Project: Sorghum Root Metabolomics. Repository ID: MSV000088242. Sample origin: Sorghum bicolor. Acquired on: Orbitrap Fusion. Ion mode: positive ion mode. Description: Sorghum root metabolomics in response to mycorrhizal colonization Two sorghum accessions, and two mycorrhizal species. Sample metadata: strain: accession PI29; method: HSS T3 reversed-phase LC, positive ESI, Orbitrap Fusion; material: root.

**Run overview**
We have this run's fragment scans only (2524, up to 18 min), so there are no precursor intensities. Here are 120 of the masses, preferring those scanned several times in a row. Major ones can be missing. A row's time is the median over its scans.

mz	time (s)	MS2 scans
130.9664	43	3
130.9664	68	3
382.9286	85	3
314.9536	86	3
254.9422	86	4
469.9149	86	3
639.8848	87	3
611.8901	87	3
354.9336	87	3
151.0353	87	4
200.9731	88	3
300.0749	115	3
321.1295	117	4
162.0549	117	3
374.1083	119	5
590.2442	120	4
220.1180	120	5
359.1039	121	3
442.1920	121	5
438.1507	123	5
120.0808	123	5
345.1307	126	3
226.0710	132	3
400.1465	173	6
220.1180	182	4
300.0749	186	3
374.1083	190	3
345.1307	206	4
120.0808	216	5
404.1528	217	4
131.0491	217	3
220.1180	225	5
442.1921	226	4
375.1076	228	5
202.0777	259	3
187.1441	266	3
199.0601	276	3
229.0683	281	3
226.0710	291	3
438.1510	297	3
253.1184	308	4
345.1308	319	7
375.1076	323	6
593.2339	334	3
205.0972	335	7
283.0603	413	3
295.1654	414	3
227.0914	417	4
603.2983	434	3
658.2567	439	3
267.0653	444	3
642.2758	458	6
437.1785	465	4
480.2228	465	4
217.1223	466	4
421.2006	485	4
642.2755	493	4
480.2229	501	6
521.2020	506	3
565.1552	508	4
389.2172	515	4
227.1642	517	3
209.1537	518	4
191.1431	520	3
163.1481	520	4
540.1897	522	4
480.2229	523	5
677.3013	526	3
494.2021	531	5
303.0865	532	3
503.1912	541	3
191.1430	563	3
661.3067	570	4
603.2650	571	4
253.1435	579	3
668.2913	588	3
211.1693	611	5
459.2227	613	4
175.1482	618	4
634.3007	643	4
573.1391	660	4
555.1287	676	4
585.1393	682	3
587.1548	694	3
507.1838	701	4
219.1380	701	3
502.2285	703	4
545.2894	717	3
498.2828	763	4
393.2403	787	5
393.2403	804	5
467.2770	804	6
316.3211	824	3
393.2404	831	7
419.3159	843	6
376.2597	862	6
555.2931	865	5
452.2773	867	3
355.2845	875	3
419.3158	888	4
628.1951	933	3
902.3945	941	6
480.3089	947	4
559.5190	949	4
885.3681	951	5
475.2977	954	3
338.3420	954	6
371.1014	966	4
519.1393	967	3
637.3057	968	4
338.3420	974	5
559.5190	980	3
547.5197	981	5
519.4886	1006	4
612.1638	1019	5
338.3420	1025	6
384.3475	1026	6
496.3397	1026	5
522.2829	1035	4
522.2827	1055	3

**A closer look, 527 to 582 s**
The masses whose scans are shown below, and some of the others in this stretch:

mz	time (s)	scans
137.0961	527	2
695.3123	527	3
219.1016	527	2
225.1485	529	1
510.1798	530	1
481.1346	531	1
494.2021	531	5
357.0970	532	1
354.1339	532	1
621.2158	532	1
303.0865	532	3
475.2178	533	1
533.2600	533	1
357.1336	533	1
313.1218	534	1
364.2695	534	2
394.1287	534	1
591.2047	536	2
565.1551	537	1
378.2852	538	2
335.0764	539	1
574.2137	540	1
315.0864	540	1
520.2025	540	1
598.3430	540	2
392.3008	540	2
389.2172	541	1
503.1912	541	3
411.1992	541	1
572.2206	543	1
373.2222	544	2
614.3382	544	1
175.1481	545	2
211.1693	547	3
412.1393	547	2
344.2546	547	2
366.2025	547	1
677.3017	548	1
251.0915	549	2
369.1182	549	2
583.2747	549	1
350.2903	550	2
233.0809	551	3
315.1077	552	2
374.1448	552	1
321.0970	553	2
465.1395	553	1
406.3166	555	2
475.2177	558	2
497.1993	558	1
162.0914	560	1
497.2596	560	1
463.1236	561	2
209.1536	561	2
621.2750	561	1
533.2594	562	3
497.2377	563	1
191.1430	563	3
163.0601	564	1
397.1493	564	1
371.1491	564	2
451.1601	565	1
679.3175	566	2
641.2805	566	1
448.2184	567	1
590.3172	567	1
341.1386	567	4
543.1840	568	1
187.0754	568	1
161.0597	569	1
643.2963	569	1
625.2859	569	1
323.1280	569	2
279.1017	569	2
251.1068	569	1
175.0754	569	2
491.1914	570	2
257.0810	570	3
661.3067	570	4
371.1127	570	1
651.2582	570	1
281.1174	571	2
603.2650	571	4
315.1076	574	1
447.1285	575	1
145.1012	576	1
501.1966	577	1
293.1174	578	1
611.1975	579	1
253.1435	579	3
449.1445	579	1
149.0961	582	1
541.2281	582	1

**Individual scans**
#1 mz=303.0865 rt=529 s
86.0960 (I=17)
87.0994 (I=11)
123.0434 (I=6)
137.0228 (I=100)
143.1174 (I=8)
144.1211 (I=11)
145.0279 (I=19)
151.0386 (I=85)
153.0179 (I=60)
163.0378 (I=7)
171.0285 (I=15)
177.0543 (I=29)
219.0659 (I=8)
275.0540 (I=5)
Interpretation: Low-mass fragments fit 171.0285 C7H7O5+, 143.1174 C7H15N2O+, 123.0434 C7H7O2+, 86.0960 C5H12N+. Commonly read as 86.0960 (leucine or isoleucine immonium), though other structures fit.

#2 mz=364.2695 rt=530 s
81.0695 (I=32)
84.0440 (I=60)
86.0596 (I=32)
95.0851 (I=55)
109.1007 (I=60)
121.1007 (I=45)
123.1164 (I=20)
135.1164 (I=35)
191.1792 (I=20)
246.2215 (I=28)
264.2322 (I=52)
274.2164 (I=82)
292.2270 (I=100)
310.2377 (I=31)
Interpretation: Likely formula C18H37NO6 ([M+H]+, ion C18H38NO6+). Confidence 0.98.
Chance of each structure for C18H37NO6 [M+H]+:
- 23% OCCCC(O)CCCCCCCCC(O)C1NC(CO)C(O)C1O
- 6% OCCCCC(O)CCCCCCCC(O)C1NC(CO)C(O)C1O (in silico)
- 4% OCCCC(O)C(O)CCCCCCCCC1NC(CO)C(O)C1O
- 67% other
Fragment ions:
- 81.0695: C6H9+
- 84.0440: C4H6NO+
- 86.0596: C4H8NO+
- 95.0851: C7H11+
- 109.1007: C8H13+
- 121.1007: C9H13+
- 123.1164: C9H15+
- 135.1164: C10H15+
- 191.1792: C14H23+
- 246.2215: C17H28N+
- 264.2322: C17H30NO+
- 274.2164: C18H28NO+
- 292.2270: C18H30NO2+

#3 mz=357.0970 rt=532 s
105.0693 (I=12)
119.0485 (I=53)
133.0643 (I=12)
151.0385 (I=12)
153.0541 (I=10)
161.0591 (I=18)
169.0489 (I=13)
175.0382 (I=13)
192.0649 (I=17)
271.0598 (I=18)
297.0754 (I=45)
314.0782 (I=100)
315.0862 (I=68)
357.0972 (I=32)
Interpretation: Likely formula C19H16O7 ([M+H]+, ion C19H17O7+). Confidence 0.73.
Fragment ions:
- 105.0693: C8H9+
- 119.0485: C8H7O+
- 133.0643: C9H9O+
- 151.0385: C8H7O3+
- 153.0541: C8H9O3+
- 161.0591: C10H9O2+
- 169.0489: C8H9O4+
- 175.0382: C10H7O3+
- 271.0598: C15H11O5+ loss of C4H6O2
- 297.0754: C17H13O5+ loss of C2H4O2
- 314.0782: C17H14O6+•
- 315.0862: C17H15O6+ loss of C2H2O
- 357.0972: C19H17O7+ precursor

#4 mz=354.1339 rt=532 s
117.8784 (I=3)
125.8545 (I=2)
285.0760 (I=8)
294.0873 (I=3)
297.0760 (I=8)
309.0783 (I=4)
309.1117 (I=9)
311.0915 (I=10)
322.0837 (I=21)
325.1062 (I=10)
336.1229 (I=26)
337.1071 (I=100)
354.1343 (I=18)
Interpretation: Ion formula C20H20NO5+; adduct and structure open.

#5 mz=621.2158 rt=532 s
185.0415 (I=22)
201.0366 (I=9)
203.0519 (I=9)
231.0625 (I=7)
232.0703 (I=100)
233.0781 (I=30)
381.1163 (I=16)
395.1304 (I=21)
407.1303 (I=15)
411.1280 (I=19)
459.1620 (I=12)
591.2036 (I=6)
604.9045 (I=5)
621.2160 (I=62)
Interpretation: Tentatively COc1cc(C(O)C(COC2OC(CO)C(O)C(O)C2O)Oc2c(OC)cc(C=CCO)cc2OC)cc(OC)c1O or a related isomer (C28H38O14, [M+Na]+). Confidence 0.53.
Chance of each structure for C28H38O14 [M+Na]+:
- 14% COc1cc(C(O)C(COC2OC(CO)C(O)C(O)C2O)Oc2c(OC)cc(C=CCO)cc2OC)cc(OC)c1O
- 86% other
Fragment ions:
- 185.0415: C6H10NaO5+
- 201.0366: C6H10NaO6+
- 203.0519: C6H12NaO6+
- 231.0625: C11H12NaO4+
- 232.0703: C11H13NaO4+•
- 233.0781: C11H14NaO4+
- 381.1163: C18H21O9+
- 395.1304: C17H24NaO9+
- 407.1303: C18H24NaO9+
- 411.1280: C19H23O10+
- 459.1620: C22H28NaO9+
- 591.2036: C27H36NaO13+ loss of CH2O
- 621.2160: C28H38NaO14+ precursor

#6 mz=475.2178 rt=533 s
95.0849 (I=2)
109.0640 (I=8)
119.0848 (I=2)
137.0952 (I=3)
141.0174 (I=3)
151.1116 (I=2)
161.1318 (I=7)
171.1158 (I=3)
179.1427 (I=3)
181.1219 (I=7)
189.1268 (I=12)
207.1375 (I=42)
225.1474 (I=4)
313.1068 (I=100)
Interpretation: Tentative composition C22H35O11+. The call may need more than this one scan. Much of the strong signal is not assigned to this ion.

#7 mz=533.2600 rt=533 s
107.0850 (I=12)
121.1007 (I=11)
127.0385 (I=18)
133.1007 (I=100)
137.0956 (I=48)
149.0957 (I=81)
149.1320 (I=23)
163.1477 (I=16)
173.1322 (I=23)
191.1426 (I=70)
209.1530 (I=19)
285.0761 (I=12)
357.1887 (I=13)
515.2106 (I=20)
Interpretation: Tentatively CC1=CC(=O)CC(C)(C)C1C=CC(C)OC1OC(CO)C(O)C(O)C1OC1OC(CO)C(O)C(O)C1O or a related isomer (C25H40O12, [M+H]+). Confidence 0.50. Likely class: Fatty Acyls.
Chance of each structure for C25H40O12 [M+H]+:
- 12% CC1=CC(=O)CC(C)(C)C1C=CC(C)OC1OC(CO)C(O)C(O)C1OC1OC(CO)C(O)C(O)C1O
- 11% CC1=CC(=O)CC(C)(C)C1C=CC(C)OC1OC(COC2OC(CO)C(O)C(O)C2O)C(O)C(O)C1O
- 77% other
Fragment ions:
- 107.0850: C8H11+
- 121.1007: C9H13+
- 127.0385: C6H7O3+
- 133.1007: C10H13+
- 137.0956: C9H13O+
- 149.0957: C10H13O+
- 149.1320: C11H17+
- 163.1477: C12H19+
- 173.1322: C13H17+
- 191.1426: C13H19O+
- 209.1530: C13H21O2+
- 357.1887: C18H29O7+

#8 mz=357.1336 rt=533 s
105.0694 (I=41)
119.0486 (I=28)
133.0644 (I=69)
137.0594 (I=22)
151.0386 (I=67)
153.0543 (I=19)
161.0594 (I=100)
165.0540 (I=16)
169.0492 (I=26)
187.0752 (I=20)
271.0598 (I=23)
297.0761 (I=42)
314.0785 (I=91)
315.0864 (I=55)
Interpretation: Ion formula C20H21O6+; adduct and structure open. Confidence 0.99.
Fragment ions:
- 105.0694: C8H9+
- 119.0486: C8H7O+
- 133.0644: C9H9O+
- 137.0594: C8H9O2+
- 151.0386: C8H7O3+
- 153.0543: C8H9O3+
- 161.0594: C10H9O2+
- 165.0540: C9H9O3+
- 169.0492: C8H9O4+
- 187.0752: C12H11O2+
- 271.0598: C15H11O5+ loss of C5H10O

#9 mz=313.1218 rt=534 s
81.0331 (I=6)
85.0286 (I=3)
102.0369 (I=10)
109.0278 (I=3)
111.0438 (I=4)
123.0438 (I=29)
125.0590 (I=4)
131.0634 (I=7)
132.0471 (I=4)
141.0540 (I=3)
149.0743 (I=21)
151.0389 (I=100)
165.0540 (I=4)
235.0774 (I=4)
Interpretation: Tentative formulas, best first: C14H21N2O4S+ 0.82. Top candidate: [M+H]+ of C14H20N2O4S. Assuming C14H21N2O4S+: fragments: 235.0774 C13H15O2S+, 151.0389 C8H7O3+, 149.0743 C5H13N2OS+, 132.0471 C5H10NOS+, 131.0634 C5H11N2S+, 125.0590 C7H9O2+, 123.0438 C7H7O2+, 102.0369 C4H8NS+, 81.0331 C5H5O+.

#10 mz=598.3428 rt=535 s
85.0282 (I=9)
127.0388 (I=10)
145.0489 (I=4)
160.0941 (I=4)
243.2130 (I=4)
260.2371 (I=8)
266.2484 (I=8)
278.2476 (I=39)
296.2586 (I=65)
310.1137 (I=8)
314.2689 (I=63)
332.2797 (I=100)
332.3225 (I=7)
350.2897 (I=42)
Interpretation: Likely formula C27H51NO13 ([M+H]+, ion C27H52NO13+).

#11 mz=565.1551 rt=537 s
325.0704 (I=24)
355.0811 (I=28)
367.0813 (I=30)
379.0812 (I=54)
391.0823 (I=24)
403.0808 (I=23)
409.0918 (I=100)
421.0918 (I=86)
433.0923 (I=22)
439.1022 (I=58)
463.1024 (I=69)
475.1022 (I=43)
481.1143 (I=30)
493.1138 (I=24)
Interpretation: Ion formula C26H29O14+; adduct and structure open.

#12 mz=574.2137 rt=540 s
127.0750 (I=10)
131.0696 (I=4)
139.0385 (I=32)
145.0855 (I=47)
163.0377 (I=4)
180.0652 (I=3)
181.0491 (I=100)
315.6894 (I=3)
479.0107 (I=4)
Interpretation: Tentative formulas, best first: C25H36NO14+ 0.88; C26H40NO9S2+ 0.10. Top candidate: [M+NH4]+ of C25H32O14. Assuming C25H36NO14+: fragments: 181.0491 C9H9O4+, 145.0855 C7H13O3+, 139.0385 C7H7O3+, 131.0696 C6H11O3+, 127.0750 C7H11O2+.

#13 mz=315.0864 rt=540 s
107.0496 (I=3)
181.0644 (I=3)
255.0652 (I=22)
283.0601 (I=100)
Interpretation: Likely formula C17H14O6 ([M+H]+, ion C17H15O6+). Confidence 0.82.
Fragment ions:
- 255.0652: C15H11O4+ loss of C2H4O2
- 283.0601: C16H11O5+ loss of CH4O

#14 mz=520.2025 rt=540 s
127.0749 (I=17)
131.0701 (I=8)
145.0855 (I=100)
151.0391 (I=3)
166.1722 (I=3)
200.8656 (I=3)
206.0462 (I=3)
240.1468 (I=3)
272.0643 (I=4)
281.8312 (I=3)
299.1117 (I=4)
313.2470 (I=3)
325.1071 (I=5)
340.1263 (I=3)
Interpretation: Low-mass fragments fit 145.0855 C7H13O3+, 131.0701 C6H11O3+, 127.0749 C7H11O2+.

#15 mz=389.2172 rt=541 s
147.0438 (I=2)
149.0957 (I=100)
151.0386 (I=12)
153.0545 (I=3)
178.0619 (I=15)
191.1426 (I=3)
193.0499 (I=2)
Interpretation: Tentative composition C19H33O8+. Confidence 0.65.
Chance of each structure for C19H32O8 [M+H]+:
- 13% 9,13-Dihydroxy-4-megastigmen-3-one 9-glucoside, CC(CCC1C(CO)=CC(=O)CC1(C)C)OC1OC(CO)C(O)C(O)C1O
- 9% CC1=C(CCC(C)O)C(C)(C)C(OC2OC(CO)C(O)C(O)C2O)CC1=O
- 9% icariside B5, CC1=CC(=O)CC(C)(C)C1(O)CCC(C)OC1OC(CO)C(O)C(O)C1O
- 5% CC1=C(CCC(C)O)C(C)(C)CC(OC2OC(CO)C(O)C(O)C2O)C1=O
- 64% other
Fragment ions:
- 149.0957: C10H13O+
- 151.0386: C8H7O3+
- 178.0619: C10H10O3+•

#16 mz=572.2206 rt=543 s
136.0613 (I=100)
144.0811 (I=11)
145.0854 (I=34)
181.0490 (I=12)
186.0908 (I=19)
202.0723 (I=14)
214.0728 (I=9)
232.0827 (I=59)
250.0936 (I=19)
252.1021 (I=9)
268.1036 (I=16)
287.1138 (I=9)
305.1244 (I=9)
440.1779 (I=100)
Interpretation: Low-mass fragments fit 145.0854 C7H13O3+, 136.0613 C5H6N5+. Commonly read as 136.0613 (protonated adenine), though other structures fit.

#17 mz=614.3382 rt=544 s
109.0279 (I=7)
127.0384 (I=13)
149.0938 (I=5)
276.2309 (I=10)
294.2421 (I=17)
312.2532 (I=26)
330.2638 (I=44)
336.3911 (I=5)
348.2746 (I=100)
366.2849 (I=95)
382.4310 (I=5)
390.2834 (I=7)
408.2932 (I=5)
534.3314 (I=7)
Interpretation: Low-mass fragments fit 127.0384 C6H7O3+, 109.0279 C6H5O2+.

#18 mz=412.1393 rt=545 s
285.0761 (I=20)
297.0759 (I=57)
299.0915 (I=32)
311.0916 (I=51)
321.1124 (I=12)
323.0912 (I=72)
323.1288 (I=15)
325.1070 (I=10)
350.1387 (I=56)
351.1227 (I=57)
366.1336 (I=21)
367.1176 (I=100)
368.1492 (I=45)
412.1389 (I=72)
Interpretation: Ion formula C22H22NO7+; adduct and structure open.

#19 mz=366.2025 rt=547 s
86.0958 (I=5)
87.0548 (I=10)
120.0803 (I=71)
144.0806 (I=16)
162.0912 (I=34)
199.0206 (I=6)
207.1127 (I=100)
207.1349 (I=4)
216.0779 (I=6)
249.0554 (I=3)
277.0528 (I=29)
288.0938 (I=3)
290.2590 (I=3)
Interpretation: Likely formula C18H27N3O5 ([M+H]+, ion C18H28N3O5+). Confidence 0.97. Likely class: Polypeptides.
Chance of each structure for C18H27N3O5 [M+H]+:
- 23% Ser-Phe-Leu, CC(C)CC(NC(=O)C(Cc1ccccc1)NC(=O)C(N)CO)C(=O)O
- 15% Ser-Phe-Ile, CCC(C)C(NC(=O)C(Cc1ccccc1)NC(=O)C(N)CO)C(=O)O
- 62% other
Fragment ions:
- 86.0958: C5H12N+
- 87.0548: C3H7N2O+
- 120.0803: C8H10N+
- 144.0806: C10H10N+
- 162.0912: C10H12NO+
- 207.1127: C11H15N2O2+

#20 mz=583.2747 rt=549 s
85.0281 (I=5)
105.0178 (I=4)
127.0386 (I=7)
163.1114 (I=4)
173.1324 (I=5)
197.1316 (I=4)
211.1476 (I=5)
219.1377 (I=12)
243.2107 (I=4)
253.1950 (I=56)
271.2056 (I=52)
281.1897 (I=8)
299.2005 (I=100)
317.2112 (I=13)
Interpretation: Ion formula C29H43O12+; adduct and structure open. Confidence 0.98.
Fragment ions:
- 85.0281: C4H5O2+
- 127.0386: C6H7O3+
- 163.1114: C11H15O+
- 173.1324: C13H17+
- 211.1476: C16H19+
- 219.1377: C14H19O2+
- 253.1950: C19H25+
- 271.2056: C19H27O+
- 281.1897: C20H25O+

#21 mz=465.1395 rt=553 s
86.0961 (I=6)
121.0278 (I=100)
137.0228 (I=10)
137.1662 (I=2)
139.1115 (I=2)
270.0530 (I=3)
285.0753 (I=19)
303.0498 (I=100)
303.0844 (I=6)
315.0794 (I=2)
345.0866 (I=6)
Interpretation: Likely formula C22H24O11 ([M+H]+, ion C22H25O11+). Confidence 0.89.
Fragment ions:
- 121.0278: C7H5O2+
- 137.0228: C7H5O3+
- 285.0753: C16H13O5+
- 303.0498: C15H11O7+
- 303.0844: C16H15O6+

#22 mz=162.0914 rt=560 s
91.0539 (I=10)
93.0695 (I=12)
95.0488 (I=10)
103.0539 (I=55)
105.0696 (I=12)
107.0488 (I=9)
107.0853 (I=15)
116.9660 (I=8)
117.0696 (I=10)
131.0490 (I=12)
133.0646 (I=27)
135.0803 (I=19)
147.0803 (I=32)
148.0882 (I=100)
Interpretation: Ion formula C10H12NO+; adduct and structure open. Confidence 0.98.
Fragment ions:
- 91.0539: C7H7+ loss of C3H5NO
- 93.0695: C7H9+ loss of C3H3NO
- 95.0488: C6H7O+ loss of C4H5N
- 103.0539: C8H7+ loss of C2H5NO
- 105.0696: C8H9+ loss of C2H3NO
- 107.0488: C7H7O+ loss of C3H5N
- 107.0853: C8H11+ loss of C2HNO
- 117.0696: C9H9+ loss of CH3NO
- 131.0490: C9H7O+ loss of CH5N
- 133.0646: C9H9O+ loss of CH3N
- 135.0803: C9H11O+ loss of HCN

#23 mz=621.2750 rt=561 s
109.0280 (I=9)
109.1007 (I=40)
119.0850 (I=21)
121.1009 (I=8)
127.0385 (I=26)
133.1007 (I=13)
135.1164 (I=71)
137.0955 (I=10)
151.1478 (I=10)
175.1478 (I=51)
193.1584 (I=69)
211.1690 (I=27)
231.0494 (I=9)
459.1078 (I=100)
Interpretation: Likely formula C28H44O15 ([M+H]+, ion C28H45O15+). Confidence 0.83.
Fragment ions:
- 109.0280: C6H5O2+
- 109.1007: C8H13+
- 119.0850: C9H11+
- 121.1009: C9H13+
- 127.0385: C6H7O3+
- 133.1007: C10H13+
- 135.1164: C10H15+
- 137.0955: C9H13O+
- 151.1478: C11H19+
- 175.1478: C13H19+
- 193.1584: C13H21O+
- 211.1690: C13H23O2+
- 231.0494: C9H11O7+

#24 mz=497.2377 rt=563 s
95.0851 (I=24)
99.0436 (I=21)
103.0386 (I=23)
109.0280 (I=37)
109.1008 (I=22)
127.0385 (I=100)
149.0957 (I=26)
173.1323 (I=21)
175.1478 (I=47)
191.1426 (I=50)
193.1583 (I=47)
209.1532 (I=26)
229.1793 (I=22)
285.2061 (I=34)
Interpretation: Tentative composition C25H37O10+. Another ion of the same compound would help confirm this. Confidence 0.87.
Fragment ions:
- 95.0851: C7H11+
- 99.0436: C5H7O2+
- 103.0386: C4H7O3+
- 109.0280: C6H5O2+
- 109.1008: C8H13+
- 127.0385: C6H7O3+
- 149.0957: C10H13O+
- 173.1323: C13H17+
- 175.1478: C13H19+
- 191.1426: C13H19O+
- 193.1583: C13H21O+
- 209.1532: C13H21O2+
- 229.1793: C13H25O3+

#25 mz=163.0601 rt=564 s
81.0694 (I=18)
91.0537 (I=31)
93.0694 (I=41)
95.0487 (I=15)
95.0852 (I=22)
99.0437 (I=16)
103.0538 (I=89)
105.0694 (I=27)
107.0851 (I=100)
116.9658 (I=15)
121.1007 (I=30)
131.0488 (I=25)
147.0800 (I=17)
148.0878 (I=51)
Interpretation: Tentative composition C6H11O5+. Much of the strong signal is not assigned to this ion.

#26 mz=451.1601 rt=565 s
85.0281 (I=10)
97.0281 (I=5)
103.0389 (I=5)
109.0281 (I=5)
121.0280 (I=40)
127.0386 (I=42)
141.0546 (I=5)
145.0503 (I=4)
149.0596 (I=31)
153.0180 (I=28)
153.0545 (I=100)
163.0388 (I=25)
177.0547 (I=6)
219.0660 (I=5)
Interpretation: Low-mass fragments fit 153.0545 C8H9O3+, 127.0386 C6H7O3+, 109.0281 C6H5O2+, 97.0281 C5H5O2+, 85.0281 C4H5O2+.

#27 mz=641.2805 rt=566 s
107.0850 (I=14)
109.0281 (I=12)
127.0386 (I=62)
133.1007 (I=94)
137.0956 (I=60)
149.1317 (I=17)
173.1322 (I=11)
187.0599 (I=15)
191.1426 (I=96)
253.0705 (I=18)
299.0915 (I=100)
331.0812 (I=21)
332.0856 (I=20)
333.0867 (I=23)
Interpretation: Ion formula C31H45O14+; adduct and structure open. Confidence 0.94.
Fragment ions:
- 107.0850: C8H11+
- 109.0281: C6H5O2+
- 127.0386: C6H7O3+
- 133.1007: C10H13+
- 137.0956: C9H13O+
- 149.1317: C11H17+
- 173.1322: C13H17+
- 187.0599: C8H11O5+
- 191.1426: C13H19O+
- 253.0705: C12H13O6+

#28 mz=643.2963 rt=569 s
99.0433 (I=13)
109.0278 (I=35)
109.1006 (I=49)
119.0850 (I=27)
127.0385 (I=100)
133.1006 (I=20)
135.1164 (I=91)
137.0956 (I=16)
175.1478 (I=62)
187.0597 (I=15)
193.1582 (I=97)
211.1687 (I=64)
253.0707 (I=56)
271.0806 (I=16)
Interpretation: Tentative composition C31H47O14+. Confidence 0.71.
Fragment ions:
- 99.0433: C5H7O2+
- 109.0278: C6H5O2+
- 109.1006: C8H13+
- 119.0850: C9H11+
- 127.0385: C6H7O3+
- 133.1006: C10H13+
- 135.1164: C10H15+
- 137.0956: C9H13O+
- 175.1478: C13H19+
- 187.0597: C8H11O5+
- 193.1582: C13H21O+
- 211.1687: C13H23O2+
- 253.0707: C12H13O6+
- 271.0806: C12H15O7+

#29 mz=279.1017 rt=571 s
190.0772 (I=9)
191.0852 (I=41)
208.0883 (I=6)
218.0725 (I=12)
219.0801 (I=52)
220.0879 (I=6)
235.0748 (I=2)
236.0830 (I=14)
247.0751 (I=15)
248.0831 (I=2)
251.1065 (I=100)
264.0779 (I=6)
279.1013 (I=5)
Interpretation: Ion formula C18H15O3+; adduct and structure open. Confidence 1.00.
Fragment ions:
- 191.0852: C15H11+ loss of C3H4O3
- 218.0725: C16H10O+•
- 219.0801: C16H11O+ loss of C2H4O2
- 236.0830: C16H12O2+•
- 247.0751: C17H11O2+ loss of CH4O
- 251.1065: C17H15O2+ loss of CO
- 279.1013: C18H15O3+ precursor

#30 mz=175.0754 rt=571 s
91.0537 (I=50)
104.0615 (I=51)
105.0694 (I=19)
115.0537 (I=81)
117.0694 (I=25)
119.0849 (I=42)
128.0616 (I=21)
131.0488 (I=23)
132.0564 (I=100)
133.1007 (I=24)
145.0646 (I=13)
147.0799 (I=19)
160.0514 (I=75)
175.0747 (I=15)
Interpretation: Ion formula C11H11O2+; adduct and structure open. Confidence 1.00.
Fragment ions:
- 91.0537: C7H7+ loss of C4H4O2
- 104.0615: C8H8+•
- 105.0694: C8H9+ loss of C3H2O2
- 115.0537: C9H7+ loss of C2H4O2
- 117.0694: C9H9+ loss of C2H2O2
- 119.0849: C9H11+ loss of C2O2
- 128.0616: C10H8+•
- 131.0488: C9H7O+ loss of C2H4O
- 132.0564: C9H8O+•
- 145.0646: C10H9O+ loss of CH2O
- 147.0799: C10H11O+ loss of CO
- 160.0514: C10H8O2+•
- 175.0747: C11H11O2+ precursor

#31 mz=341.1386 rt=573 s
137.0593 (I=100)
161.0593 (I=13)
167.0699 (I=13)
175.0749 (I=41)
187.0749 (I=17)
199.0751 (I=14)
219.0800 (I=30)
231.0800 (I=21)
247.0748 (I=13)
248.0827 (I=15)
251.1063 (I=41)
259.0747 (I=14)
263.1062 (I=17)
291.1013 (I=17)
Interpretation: Ion formula C20H21O5+; adduct and structure open. Confidence 1.00.
Fragment ions:
- 137.0593: C8H9O2+
- 161.0593: C10H9O2+
- 167.0699: C9H11O3+
- 175.0749: C11H11O2+
- 187.0749: C12H11O2+
- 199.0751: C13H11O2+
- 219.0800: C16H11O+
- 231.0800: C17H11O+
- 247.0748: C17H11O2+
- 248.0827: C17H12O2+•
- 251.1063: C17H15O2+ loss of C3H6O3
- 259.0747: C18H11O2+
- 263.1062: C18H15O2+ loss of C2H6O3
- 291.1013: C19H15O3+

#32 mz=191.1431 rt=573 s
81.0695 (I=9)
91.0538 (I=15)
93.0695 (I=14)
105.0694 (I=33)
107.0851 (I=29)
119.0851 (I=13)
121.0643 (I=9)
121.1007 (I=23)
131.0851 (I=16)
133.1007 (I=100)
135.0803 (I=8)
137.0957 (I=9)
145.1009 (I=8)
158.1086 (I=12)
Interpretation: Ion formula C13H19O+; adduct and structure open. May be an in-source fragment. Confidence 1.00.
Fragment ions:
- 81.0695: C6H9+
- 91.0538: C7H7+
- 93.0695: C7H9+ loss of C6H10O
- 105.0694: C8H9+ loss of C5H10O
- 107.0851: C8H11+ loss of C5H8O
- 119.0851: C9H11+ loss of C4H8O
- 121.0643: C8H9O+ loss of C5H10
- 121.1007: C9H13+ loss of C4H6O
- 131.0851: C10H11+ loss of C3H8O
- 133.1007: C10H13+ loss of C3H6O
- 135.0803: C9H11O+ loss of C4H8
- 137.0957: C9H13O+ loss of C4H6
- 145.1009: C11H13+ loss of C2H6O
- 158.1086: C12H14+•

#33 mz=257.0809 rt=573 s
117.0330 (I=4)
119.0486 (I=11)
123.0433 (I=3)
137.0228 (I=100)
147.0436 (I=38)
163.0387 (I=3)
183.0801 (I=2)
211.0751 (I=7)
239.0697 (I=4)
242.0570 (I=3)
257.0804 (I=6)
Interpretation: Ion formula C15H13O4+; adduct and structure open. Confidence 1.00.
Fragment ions:
- 119.0486: C8H7O+
- 137.0228: C7H5O3+
- 147.0436: C9H7O2+
- 211.0751: C14H11O2+ loss of CH2O2
- 239.0697: C15H11O3+ loss of H2O
- 257.0804: C15H13O4+ precursor

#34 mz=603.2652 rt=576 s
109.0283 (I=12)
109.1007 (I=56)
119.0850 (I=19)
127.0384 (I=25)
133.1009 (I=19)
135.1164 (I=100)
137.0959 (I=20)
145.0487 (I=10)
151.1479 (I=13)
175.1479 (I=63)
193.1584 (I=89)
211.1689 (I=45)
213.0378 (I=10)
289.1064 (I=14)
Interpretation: Ion formula C28H43O14+; adduct and structure open. Confidence 0.95.
Fragment ions:
- 109.0283: C6H5O2+
- 109.1007: C8H13+
- 119.0850: C9H11+
- 127.0384: C6H7O3+
- 133.1009: C10H13+
- 135.1164: C10H15+
- 137.0959: C9H13O+
- 145.0487: C6H9O4+
- 151.1479: C11H19+
- 175.1479: C13H19+
- 193.1584: C13H21O+
- 211.1689: C13H23O2+
- 213.0378: C9H9O6+
- 289.1064: C16H17O5+

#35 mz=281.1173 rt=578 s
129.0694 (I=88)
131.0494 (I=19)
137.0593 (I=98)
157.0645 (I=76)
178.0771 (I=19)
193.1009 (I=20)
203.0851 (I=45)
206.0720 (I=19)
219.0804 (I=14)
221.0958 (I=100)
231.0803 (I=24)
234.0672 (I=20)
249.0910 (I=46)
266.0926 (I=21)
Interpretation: Ion formula C18H17O3+; adduct and structure open. Confidence 1.00.
Fragment ions:
- 129.0694: C10H9+
- 131.0494: C9H7O+
- 137.0593: C8H9O2+
- 157.0645: C11H9O+
- 178.0771: C14H10+•
- 193.1009: C15H13+ loss of C3H4O3
- 203.0851: C16H11+ loss of C2H6O3
- 206.0720: C15H10O+•
- 219.0804: C16H11O+ loss of C2H6O2
- 221.0958: C16H13O+ loss of C2H4O2
- 231.0803: C17H11O+
- 234.0672: C16H10O2+•
- 249.0910: C17H13O2+ loss of CH4O
- 266.0926: C17H14O3+•

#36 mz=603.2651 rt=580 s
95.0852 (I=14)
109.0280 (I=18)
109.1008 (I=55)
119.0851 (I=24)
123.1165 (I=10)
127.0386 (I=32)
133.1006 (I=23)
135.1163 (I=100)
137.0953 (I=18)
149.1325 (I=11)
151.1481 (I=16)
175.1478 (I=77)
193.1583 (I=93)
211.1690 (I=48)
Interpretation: Ion formula C28H43O14+; adduct and structure open. Confidence 0.95.
Fragment ions:
- 95.0852: C7H11+
- 109.0280: C6H5O2+
- 109.1008: C8H13+
- 119.0851: C9H11+
- 123.1165: C9H15+
- 127.0386: C6H7O3+
- 133.1006: C10H13+
- 135.1163: C10H15+
- 137.0953: C9H13O+
- 149.1325: C11H17+
- 151.1481: C11H19+
- 175.1478: C13H19+
- 193.1583: C13H21O+
- 211.1690: C13H23O2+

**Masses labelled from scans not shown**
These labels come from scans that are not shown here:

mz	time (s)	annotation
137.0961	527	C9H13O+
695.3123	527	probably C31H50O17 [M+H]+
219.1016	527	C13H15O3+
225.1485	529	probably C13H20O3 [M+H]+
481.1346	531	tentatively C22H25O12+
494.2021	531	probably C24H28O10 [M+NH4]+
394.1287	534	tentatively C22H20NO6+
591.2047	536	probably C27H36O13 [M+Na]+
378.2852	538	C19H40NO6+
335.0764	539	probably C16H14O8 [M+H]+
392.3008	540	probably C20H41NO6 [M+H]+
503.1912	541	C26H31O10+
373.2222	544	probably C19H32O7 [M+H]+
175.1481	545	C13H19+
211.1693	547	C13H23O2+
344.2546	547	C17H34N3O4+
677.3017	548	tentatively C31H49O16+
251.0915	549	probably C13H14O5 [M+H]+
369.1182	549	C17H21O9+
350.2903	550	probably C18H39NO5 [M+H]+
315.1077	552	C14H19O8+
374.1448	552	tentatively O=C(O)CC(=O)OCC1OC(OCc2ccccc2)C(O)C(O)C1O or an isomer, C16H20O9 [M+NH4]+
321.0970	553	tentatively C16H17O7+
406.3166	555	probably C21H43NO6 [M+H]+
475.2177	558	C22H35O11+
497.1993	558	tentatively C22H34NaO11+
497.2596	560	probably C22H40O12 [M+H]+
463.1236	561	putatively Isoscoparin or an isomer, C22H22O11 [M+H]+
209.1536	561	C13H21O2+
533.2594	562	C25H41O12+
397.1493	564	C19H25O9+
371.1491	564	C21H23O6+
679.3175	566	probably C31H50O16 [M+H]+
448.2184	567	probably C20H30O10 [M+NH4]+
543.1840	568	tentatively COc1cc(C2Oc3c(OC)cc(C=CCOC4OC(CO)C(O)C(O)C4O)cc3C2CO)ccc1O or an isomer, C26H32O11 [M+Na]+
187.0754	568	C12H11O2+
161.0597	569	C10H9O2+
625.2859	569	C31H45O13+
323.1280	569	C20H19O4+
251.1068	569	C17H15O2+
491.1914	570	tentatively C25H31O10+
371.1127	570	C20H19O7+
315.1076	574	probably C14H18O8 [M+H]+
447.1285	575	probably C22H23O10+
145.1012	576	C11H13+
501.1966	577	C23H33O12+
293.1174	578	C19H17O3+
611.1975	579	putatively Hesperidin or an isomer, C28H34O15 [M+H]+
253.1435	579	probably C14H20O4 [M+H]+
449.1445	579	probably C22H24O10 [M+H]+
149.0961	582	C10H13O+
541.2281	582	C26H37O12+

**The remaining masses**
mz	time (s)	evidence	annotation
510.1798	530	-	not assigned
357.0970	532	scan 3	probably C19H16O7 [M+H]+
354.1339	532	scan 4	probably C20H20NO5+
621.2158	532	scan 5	tentatively COc1cc(C(O)C(COC2OC(CO)C(O)C(O)C2O)Oc2c(OC)cc(C=CCO)cc2OC)cc(OC)c1O or an isomer, C28H38O14 [M+Na]+
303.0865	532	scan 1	not assigned
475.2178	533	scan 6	tentatively C22H35O11+ (the spectrum may be mixed)
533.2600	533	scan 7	tentatively CC1=CC(=O)CC(C)(C)C1C=CC(C)OC1OC(CO)C(O)C(O)C1OC1OC(CO)C(O)C(O)C1O or an isomer, C25H40O12 [M+H]+
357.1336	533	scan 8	C20H21O6+
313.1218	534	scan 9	not assigned
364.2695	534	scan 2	probably C18H37NO6 [M+H]+
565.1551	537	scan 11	probably C26H29O14+
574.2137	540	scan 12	not assigned
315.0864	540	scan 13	probably C17H14O6 [M+H]+
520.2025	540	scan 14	not assigned
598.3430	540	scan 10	probably C27H51NO13 [M+H]+
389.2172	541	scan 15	tentatively C19H33O8+
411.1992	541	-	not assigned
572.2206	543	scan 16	not assigned
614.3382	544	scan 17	not assigned
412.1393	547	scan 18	probably C22H22NO7+
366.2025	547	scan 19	probably C18H27N3O5 [M+H]+
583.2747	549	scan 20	C29H43O12+
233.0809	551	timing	probably [M+H-H2O]+ of the molecule that gives 251.0915 (C13H14O5)
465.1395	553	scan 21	probably C22H24O11 [M+H]+
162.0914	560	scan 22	C10H12NO+
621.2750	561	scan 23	probably C28H44O15 [M+H]+
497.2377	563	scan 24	tentatively C25H37O10+
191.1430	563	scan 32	C13H19O+
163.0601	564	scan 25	tentatively C6H11O5+ (the spectrum may be mixed)
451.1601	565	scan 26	not assigned
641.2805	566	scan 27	C31H45O14+
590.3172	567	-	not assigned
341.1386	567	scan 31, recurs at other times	C20H21O5+ (perhaps background, or a peak's tail)
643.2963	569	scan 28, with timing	probably [M+H-2H2O]+ of the molecule that gives 679.3175 (C31H50O16)
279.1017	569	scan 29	C18H15O3+
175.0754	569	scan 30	C11H11O2+
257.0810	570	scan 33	C15H13O4+
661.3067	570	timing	probably [M+H-H2O]+ of the molecule that gives 679.3175 (C31H50O16)
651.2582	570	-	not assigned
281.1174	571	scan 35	C18H17O3+
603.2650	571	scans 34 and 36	C28H43O14+

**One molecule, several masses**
- At 549 s, 2 masses probably come from one molecule, C13H14O5: 251.0915 [M+H]+ and 233.0809 [M+H-H2O]+.
- At 566 s, 3 masses probably come from one molecule, C31H50O16: 679.3175 [M+H]+, 661.3067 [M+H-H2O]+ and 643.2963 [M+H-2H2O]+.